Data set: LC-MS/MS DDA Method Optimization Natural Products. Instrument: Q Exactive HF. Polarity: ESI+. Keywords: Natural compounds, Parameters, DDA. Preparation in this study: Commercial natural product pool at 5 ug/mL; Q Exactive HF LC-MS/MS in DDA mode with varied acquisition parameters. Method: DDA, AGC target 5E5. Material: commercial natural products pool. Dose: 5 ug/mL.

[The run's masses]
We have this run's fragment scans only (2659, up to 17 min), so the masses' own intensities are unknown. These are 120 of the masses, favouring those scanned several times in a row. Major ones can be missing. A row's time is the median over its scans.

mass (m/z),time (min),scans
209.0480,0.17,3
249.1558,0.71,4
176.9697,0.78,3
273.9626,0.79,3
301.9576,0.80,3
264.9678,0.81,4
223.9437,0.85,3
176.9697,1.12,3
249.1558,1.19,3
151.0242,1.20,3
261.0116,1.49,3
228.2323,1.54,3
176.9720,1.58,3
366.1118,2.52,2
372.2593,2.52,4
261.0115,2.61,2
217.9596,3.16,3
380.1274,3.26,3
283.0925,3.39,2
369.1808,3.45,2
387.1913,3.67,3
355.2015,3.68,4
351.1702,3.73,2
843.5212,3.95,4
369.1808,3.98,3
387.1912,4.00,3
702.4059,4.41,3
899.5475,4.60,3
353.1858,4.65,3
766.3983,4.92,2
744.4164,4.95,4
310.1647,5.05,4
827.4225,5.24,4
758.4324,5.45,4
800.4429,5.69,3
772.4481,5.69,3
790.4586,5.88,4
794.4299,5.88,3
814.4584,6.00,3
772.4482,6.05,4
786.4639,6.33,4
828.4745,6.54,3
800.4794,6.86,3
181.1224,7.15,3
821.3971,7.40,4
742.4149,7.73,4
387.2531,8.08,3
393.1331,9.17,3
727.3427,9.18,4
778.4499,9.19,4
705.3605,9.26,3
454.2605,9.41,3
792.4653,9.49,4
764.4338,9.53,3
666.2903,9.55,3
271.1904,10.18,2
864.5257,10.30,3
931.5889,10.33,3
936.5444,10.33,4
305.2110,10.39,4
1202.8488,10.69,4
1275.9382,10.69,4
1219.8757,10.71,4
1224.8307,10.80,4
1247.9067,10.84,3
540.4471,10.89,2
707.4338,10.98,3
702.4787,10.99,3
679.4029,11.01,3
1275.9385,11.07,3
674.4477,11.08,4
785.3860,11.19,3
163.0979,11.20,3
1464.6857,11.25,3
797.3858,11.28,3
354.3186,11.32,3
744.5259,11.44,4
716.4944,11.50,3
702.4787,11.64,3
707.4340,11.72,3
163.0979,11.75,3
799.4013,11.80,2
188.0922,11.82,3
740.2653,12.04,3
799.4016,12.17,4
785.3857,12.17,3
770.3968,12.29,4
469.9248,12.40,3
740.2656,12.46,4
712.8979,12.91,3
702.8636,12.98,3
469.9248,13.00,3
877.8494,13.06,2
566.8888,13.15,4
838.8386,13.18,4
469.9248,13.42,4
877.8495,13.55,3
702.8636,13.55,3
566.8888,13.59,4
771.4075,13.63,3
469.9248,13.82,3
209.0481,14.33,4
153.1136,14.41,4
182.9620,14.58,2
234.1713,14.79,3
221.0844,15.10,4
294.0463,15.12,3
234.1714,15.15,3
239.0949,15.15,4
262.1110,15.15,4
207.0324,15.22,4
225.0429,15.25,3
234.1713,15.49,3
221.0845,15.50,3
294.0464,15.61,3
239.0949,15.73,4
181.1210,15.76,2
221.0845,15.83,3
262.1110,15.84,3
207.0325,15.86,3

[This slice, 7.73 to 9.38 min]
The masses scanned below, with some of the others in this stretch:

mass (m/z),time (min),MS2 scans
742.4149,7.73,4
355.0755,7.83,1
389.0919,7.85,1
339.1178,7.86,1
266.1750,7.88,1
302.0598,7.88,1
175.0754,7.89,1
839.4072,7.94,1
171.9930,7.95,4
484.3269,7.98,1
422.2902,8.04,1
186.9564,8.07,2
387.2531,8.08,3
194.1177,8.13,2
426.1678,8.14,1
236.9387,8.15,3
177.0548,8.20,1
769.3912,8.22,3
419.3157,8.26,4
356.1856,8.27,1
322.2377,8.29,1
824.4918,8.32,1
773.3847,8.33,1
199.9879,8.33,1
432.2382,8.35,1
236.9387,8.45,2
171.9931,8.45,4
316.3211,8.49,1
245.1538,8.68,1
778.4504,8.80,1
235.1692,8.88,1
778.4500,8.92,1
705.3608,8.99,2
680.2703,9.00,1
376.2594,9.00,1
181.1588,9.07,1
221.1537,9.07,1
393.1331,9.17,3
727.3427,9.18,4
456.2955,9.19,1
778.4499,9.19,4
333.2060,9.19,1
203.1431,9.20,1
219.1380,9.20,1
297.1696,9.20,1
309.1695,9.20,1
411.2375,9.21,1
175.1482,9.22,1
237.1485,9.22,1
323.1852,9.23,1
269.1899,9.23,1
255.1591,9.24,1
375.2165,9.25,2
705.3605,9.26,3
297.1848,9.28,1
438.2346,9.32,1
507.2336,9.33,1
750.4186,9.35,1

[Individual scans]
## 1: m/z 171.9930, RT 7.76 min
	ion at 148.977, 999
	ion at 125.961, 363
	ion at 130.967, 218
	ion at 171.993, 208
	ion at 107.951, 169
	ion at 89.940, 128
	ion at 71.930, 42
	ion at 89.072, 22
Reads as inorganic or metal-containing ion.

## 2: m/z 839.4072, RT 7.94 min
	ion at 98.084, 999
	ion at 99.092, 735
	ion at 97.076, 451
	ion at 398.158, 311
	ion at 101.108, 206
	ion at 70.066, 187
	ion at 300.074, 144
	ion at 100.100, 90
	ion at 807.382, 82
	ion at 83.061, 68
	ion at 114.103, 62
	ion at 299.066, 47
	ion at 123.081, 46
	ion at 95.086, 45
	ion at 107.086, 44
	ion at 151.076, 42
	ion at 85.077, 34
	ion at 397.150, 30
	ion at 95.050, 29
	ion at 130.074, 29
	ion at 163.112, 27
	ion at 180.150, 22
[M+H]+ of C43H58N4O13; a weak lead is COC1C=COC2(C)Oc3c(C)c(O)c4c(O)c(c(C=NN5CCN(C)CC5)c(O)c4c3C2=O)NC(=O)C(CO)=CC=CC(C)C(O)C(C)C(O)C(C)C(OC(C)=O)C1C or something close to it.

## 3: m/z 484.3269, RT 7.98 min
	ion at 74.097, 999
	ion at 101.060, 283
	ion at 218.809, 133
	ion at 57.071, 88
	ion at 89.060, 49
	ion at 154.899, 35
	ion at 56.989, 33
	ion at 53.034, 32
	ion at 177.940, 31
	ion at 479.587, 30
Low-mass fragments fit 101.060 C5H9O2+, 74.097 C4H12N+. Tentative formulas, best first: C26H46NO7+, score 0.59. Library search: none.

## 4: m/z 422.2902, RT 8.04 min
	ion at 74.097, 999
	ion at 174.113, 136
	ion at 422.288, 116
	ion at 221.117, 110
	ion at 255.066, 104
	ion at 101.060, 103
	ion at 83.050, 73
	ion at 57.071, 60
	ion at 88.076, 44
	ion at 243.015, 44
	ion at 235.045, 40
Tentative composition C24H40NO5+. This scan alone may not settle the call.

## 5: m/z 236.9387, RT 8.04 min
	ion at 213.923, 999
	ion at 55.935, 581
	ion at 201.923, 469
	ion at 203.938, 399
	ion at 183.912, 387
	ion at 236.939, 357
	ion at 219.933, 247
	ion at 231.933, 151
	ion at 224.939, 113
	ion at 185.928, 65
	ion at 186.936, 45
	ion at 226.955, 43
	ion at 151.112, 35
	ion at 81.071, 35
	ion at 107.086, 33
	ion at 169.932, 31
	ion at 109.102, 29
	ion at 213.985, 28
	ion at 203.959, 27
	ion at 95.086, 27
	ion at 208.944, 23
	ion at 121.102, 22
Reads as inorganic or metal-containing ion.

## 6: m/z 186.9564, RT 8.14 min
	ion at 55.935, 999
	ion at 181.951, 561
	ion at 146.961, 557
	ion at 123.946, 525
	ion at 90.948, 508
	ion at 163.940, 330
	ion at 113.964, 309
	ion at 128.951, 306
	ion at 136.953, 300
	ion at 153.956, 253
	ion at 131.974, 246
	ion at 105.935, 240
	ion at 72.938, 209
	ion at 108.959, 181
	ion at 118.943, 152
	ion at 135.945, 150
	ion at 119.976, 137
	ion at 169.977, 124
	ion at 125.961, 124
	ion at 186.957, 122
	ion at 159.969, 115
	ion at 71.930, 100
Reads as inorganic or metal-containing ion.

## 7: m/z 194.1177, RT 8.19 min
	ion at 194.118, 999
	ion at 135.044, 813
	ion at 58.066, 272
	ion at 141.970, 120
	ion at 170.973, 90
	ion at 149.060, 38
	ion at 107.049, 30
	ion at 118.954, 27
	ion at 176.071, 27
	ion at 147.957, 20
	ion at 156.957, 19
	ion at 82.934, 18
Mass differences fit C3H9N to 135.044. [M]+ of C11H16NO2; best candidate, uncertain: (4-carboxyphenyl)methyl-trimethylazanium, C[N+](C)(C)Cc1ccc(C(=O)O)cc1.
Possible structures for C11H16NO2 [M]+ (probability): 0.55 (4-carboxyphenyl)methyl-trimethylazanium, C[N+](C)(C)Cc1ccc(C(=O)O)cc1; 0.06 (3-carboxyphenyl)methyl-trimethylazanium, C[N+](C)(C)Cc1cccc(C(=O)O)c1; 0.39 none of these

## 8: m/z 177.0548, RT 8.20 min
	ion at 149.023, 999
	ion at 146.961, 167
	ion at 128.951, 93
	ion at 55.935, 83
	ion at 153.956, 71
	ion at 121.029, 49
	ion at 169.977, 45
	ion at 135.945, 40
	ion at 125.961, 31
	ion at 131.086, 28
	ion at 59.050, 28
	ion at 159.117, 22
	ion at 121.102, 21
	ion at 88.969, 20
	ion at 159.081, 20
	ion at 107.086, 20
Mass differences fit C2H4 to 149.023. [M+H-H2O]+ of C10H10O4; best candidate, uncertain: Monoethyl phthalate, CCOC(=O)c1ccccc1C(=O)O.
Possible structures for C10H10O4 [M+H-H2O]+ (probability): 0.55 Monoethyl phthalate, CCOC(=O)c1ccccc1C(=O)O; 0.45 none of these

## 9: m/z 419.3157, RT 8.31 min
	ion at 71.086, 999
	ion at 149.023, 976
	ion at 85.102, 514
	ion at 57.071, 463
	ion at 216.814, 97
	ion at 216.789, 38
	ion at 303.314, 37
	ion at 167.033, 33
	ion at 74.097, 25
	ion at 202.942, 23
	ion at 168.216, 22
Ion C26H43O4+, likely [M+H]+ of C26H42O4; structure open.

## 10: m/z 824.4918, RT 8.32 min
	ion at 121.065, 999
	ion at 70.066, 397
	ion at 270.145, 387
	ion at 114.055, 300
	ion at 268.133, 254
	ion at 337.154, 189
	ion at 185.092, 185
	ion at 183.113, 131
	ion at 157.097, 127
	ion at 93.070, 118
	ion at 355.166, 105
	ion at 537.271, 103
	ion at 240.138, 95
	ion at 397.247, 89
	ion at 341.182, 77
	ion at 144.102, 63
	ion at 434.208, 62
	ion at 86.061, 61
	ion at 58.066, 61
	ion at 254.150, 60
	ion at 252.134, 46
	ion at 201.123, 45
Low-mass fragments fit 157.097 C7H13N2O2+, 144.102 C7H14NO2+, 121.065 C8H9O+, 114.055 C5H8NO2+, 93.070 C7H9+. No formula scored well. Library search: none.

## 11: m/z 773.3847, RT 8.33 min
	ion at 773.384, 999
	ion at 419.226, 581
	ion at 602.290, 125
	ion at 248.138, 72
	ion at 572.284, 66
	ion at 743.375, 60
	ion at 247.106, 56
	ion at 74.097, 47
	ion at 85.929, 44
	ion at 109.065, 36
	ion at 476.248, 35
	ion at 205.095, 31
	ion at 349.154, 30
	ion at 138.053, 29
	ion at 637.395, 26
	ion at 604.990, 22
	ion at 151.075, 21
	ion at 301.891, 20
Mass differences fit CH2O to 743.375. Low-mass fragments fit 109.065 C7H9O+. No formula scored well. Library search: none.

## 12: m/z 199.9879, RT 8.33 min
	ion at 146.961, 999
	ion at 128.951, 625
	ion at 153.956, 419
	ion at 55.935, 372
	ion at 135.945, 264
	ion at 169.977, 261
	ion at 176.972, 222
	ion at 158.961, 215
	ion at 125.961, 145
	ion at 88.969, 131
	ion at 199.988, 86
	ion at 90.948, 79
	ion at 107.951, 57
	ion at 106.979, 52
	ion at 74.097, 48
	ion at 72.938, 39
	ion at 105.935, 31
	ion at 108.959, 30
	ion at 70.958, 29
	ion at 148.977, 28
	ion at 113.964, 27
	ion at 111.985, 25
Reads as inorganic or metal-containing ion.

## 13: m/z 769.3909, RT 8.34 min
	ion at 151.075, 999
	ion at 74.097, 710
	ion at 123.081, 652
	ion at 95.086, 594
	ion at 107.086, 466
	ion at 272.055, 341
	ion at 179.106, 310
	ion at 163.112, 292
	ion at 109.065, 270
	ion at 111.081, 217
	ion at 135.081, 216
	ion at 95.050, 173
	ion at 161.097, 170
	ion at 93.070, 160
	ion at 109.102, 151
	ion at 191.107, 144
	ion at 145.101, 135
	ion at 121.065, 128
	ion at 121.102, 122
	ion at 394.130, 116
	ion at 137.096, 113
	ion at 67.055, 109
Ion C41H57N2O12+, likely [M+H]+ of C41H56N2O12; structure open.
Possible structures for C41H56N2O12 [M+H]+ (probability): 0.29 CCN(CC)C(=O)COc1cc2c(O)c3c(O)c(C)c4c(c13)C(=O)C(C)(OC=CC(OC)C(C)C(O)C(C)C(O)C(C)C(O)C(C)C=CC=C(C)C(=O)N2)O4; 0.07 CCCNCc1c2c(O)c3c(O)c(C)c4c(c3c1O)C(=O)C(C)(OC=CC(OC)C(C)C(OC(C)=O)C(C)C(O)C(C)C(O)C(C)C=CC=C(C)C(=O)N2)O4; 0.64 none of these

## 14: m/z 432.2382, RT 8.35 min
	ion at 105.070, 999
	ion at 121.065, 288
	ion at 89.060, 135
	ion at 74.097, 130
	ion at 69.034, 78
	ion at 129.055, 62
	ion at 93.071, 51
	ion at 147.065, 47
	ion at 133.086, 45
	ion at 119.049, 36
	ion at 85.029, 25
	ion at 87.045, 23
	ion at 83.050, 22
Ion C24H34NO6+, likely [M+NH4]+ of C24H30O6; structure open.
Possible structures for C24H30O6 [M+NH4]+ (probability): 0.11 Cc1ccc(C2OC3COC(c4ccc(C(C)C)cc4)OC3C(C(O)CO)O2)cc1 (in silico); 0.89 none of these

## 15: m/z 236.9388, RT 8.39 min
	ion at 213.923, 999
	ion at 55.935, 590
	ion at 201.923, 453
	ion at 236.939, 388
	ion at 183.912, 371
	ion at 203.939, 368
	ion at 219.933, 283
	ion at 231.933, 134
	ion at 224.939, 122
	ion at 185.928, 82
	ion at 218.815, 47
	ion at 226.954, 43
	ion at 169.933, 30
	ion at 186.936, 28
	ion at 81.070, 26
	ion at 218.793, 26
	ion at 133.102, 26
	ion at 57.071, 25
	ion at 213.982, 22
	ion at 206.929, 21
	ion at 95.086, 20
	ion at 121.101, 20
Reads as inorganic or metal-containing ion.

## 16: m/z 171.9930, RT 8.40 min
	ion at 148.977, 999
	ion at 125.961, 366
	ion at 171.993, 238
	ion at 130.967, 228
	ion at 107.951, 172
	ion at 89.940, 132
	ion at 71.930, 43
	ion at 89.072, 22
Reads as inorganic or metal-containing ion.

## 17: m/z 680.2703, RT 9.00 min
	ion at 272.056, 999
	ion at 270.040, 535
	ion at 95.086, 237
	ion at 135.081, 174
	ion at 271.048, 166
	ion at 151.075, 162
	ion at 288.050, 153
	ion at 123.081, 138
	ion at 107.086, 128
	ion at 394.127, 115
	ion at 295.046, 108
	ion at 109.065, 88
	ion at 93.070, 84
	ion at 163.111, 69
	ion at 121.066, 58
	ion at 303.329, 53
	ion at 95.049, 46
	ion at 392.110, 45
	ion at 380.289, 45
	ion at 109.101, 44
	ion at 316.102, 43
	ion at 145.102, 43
Ion C36H42NO12+, likely [M+H]+ of C36H41NO12; structure open. Likely class: Naphthofurans.
Possible structures for C36H41NO12 [M+H]+ (probability): 0.14 CC(=O)OC(C(C)C=CC=O)C(C)C(=O)C(C)C(O)C(C)C=CC=C(C)C(=O)NC1=CC(=O)c2c(c(O)c(C)c3c2C(=O)C(C)(O)O3)C1=O; 0.06 CC(=O)OC1C(C)C(=O)C(C)C(O)C(C)C=CC=C(C)C(=O)NC2=CC(=O)c3c(c(O)c(C)c4c3C(=O)C(C)(OC=CC(O)C1C)O4)C2=O (in silico); 0.03 COC1C=COC2(C)Oc3c(C)c(O)c4c(c3C2=O)C(=O)C=C(NC(=O)C(C)=CC=CC(C)C2OC(C(O)C2C)C(OC(C)=O)C1C)C4=O; 0.77 none of these

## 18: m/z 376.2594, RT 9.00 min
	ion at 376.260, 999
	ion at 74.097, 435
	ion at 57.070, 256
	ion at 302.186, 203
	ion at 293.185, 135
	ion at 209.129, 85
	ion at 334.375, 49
[M+H]+ of C21H33N3O3; best candidate, uncertain: CC(C)(C)C(=O)Nc1cc(NC(=O)C(C)(C)C)cc(NC(=O)C(C)(C)C)c1.
Possible structures for C21H33N3O3 [M+H]+ (probability): 0.51 CC(C)(C)C(=O)Nc1cc(NC(=O)C(C)(C)C)cc(NC(=O)C(C)(C)C)c1; 0.09 N-[3,5-bis(2-methylbutanoylamino)phenyl]-2-methylbutanamide, CCC(C)C(=O)Nc1cc(NC(=O)C(C)CC)cc(NC(=O)C(C)CC)c1; 0.40 none of these

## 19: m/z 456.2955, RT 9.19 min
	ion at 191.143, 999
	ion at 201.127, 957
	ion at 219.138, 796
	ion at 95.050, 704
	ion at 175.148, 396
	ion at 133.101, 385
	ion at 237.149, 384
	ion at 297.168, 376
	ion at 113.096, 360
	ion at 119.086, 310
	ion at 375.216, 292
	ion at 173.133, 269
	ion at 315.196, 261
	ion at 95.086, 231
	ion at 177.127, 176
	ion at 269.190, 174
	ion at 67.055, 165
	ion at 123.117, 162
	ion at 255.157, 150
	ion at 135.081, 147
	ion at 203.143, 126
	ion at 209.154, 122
[M+NH4]+ of C24H38O7; a weak lead is C=CC1(C)CC(=O)C2(O)C(C)(O1)C(OC(=O)CCC)C(O)C1C(C)(C)CCC(O)C12C or something close to it. Likely class: Prenol lipids.

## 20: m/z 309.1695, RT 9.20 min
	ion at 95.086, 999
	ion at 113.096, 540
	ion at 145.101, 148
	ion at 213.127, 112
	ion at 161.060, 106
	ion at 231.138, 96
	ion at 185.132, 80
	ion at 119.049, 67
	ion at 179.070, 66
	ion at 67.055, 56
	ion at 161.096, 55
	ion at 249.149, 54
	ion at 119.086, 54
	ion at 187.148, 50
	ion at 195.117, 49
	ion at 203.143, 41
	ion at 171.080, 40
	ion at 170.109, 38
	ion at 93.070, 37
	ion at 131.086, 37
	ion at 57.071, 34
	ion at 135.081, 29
Ion C17H25O5+, likely [M+H]+ of C17H24O5; structure open.

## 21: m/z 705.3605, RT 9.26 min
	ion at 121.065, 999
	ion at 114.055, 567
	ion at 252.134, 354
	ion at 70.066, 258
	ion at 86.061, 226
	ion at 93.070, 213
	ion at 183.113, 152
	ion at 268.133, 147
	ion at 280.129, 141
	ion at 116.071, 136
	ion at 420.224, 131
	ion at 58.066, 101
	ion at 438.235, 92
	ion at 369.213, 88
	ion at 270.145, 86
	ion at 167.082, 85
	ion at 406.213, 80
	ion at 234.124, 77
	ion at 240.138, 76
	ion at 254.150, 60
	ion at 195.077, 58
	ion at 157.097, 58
[M+H]+ of C37H48N6O8; a weak lead is Antibiotic A-54556B, CC=CC=CC=CC(=O)NC(Cc1ccccc1)C(=O)NC1COC(=O)C2CCCN2C(=O)C(C)NC(=O)C(C)N(C)C(=O)C2CCCN2C1=O or something close to it.

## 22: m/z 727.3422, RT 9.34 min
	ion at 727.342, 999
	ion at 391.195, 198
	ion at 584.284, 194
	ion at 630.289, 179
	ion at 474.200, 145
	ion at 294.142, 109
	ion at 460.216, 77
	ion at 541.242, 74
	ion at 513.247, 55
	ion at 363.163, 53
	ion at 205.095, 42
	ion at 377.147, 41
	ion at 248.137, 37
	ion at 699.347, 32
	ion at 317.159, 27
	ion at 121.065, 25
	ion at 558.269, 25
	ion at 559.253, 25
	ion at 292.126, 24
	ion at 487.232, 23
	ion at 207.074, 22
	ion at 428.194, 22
Elutes with scan 21, and together they fit one molecule, C37H48N6O8, as [M+H]+ there and [M+Na]+ here. Mass differences fit CO to 699.347. [M+Na]+ of C37H48N6O8; a weak lead is Antibiotic A-54556B, CC=CC=CC=CC(=O)NC(Cc1ccccc1)C(=O)NC1COC(=O)C2CCCN2C(=O)C(C)NC(=O)C(C)N(C)C(=O)C2CCCN2C1=O or something close to it.

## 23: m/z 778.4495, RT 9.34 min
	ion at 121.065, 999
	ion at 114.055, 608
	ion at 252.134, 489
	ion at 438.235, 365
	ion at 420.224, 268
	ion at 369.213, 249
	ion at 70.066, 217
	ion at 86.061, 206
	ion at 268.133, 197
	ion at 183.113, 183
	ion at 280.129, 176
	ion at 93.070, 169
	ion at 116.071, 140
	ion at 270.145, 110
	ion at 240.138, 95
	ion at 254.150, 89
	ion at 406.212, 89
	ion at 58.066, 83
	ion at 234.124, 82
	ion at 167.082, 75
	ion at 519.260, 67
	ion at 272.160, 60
Low-mass fragments fit 121.065 C8H9O+, 116.071 C5H10NO2+, 114.055 C5H8NO2+, 93.070 C7H9+, 86.061 C4H8NO+. No formula scored well. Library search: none.

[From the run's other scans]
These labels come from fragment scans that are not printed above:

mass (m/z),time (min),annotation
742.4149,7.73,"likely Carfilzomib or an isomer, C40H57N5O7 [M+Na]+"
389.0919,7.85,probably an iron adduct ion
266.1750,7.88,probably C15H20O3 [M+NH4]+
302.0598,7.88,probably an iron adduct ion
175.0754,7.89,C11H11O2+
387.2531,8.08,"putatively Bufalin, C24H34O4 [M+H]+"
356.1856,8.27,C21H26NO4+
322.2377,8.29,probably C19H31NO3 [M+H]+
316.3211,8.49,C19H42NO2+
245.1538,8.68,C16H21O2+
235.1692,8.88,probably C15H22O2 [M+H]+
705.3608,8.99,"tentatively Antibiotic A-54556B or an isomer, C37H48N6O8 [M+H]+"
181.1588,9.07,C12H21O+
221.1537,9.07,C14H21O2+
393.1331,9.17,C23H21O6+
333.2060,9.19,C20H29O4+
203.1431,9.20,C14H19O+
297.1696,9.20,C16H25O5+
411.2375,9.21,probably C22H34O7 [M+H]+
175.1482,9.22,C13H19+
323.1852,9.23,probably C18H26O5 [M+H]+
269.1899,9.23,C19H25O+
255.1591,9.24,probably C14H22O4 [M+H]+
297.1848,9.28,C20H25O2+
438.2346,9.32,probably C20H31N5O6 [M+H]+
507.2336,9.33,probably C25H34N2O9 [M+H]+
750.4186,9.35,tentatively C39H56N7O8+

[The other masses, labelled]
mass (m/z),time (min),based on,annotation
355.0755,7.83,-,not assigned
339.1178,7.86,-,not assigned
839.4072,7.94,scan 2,"tentatively COC1C=COC2(C)Oc3c(C)c(O)c4c(O)c(c(C=NN5CCN(C)CC5)c(O)c4c3C2=O)NC(=O)C(CO)=CC=CC(C)C(O)C(C)C(O)C(C)C(OC(C)=O)C1C or an isomer, C43H58N4O13 [M+H]+"
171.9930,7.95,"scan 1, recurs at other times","probably an inorganic or metal-containing ion (perhaps background, or a peak's tail)"
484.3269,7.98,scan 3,not assigned
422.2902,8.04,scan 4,tentatively C24H40NO5+
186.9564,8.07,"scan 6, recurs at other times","probably an inorganic or metal-containing ion (perhaps background, or a peak's tail)"
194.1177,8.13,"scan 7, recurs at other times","tentatively (4-carboxyphenyl)methyl-trimethylazanium, C11H16NO2 [M]+, usually a lab contaminant (perhaps background, or a peak's tail)"
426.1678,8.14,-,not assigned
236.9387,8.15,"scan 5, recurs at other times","probably an inorganic or metal-containing ion (perhaps background, or a peak's tail)"
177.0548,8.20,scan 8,"tentatively Monoethyl phthalate, C10H10O4 [M+H-H2O]+, usually a lab contaminant"
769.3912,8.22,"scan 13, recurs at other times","probably C41H56N2O12 [M+H]+ (perhaps background, or a peak's tail)"
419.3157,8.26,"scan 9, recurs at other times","probably C26H42O4 [M+H]+ (perhaps background, or a peak's tail)"
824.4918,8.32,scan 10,not assigned
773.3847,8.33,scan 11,not assigned
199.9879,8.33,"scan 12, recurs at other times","probably an inorganic or metal-containing ion (perhaps background, or a peak's tail)"
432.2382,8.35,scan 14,probably C24H30O6 [M+NH4]+
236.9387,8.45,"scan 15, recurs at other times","probably an inorganic or metal-containing ion (perhaps background, or a peak's tail)"
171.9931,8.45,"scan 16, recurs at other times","probably an inorganic or metal-containing ion (perhaps background, or a peak's tail)"
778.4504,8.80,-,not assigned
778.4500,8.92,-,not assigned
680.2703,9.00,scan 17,probably C36H41NO12 [M+H]+
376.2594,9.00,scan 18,"tentatively CC(C)(C)C(=O)Nc1cc(NC(=O)C(C)(C)C)cc(NC(=O)C(C)(C)C)c1, C21H33N3O3 [M+H]+, usually a lab contaminant"
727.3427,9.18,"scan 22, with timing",probably [M+Na]+ of the molecule that gives 705.3605 (tentatively Antibiotic A-54556B or an isomer)
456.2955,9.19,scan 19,"tentatively C=CC1(C)CC(=O)C2(O)C(C)(O1)C(OC(=O)CCC)C(O)C1C(C)(C)CCC(O)C12C or an isomer, C24H38O7 [M+NH4]+"
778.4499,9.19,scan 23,not assigned
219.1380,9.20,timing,probably [M+H-2H2O]+ of the molecule that gives 255.1591 (C14H22O4)
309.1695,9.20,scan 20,probably C17H24O5 [M+H]+
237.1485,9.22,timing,probably [M+H-H2O]+ of the molecule that gives 255.1591 (C14H22O4)
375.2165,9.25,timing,probably [M+H-2H2O]+ of the molecule that gives 411.2375 (C22H34O7)
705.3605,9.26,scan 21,"tentatively Antibiotic A-54556B or an isomer, C37H48N6O8 [M+H]+"

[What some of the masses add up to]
- At 9.21 min, 2 masses probably come from one molecule, C22H34O7: 411.2375 [M+H]+ and 375.2165 [M+H-2H2O]+.
- At 9.24 min, 3 masses probably come from one molecule, C14H22O4: 255.1591 [M+H]+, 237.1485 [M+H-H2O]+ and 219.1380 [M+H-2H2O]+.
- At 9.26 min, 2 masses probably come from one molecule, tentatively Antibiotic A-54556B or an isomer (C37H48N6O8): 705.3605 [M+H]+ and 727.3427 [M+Na]+.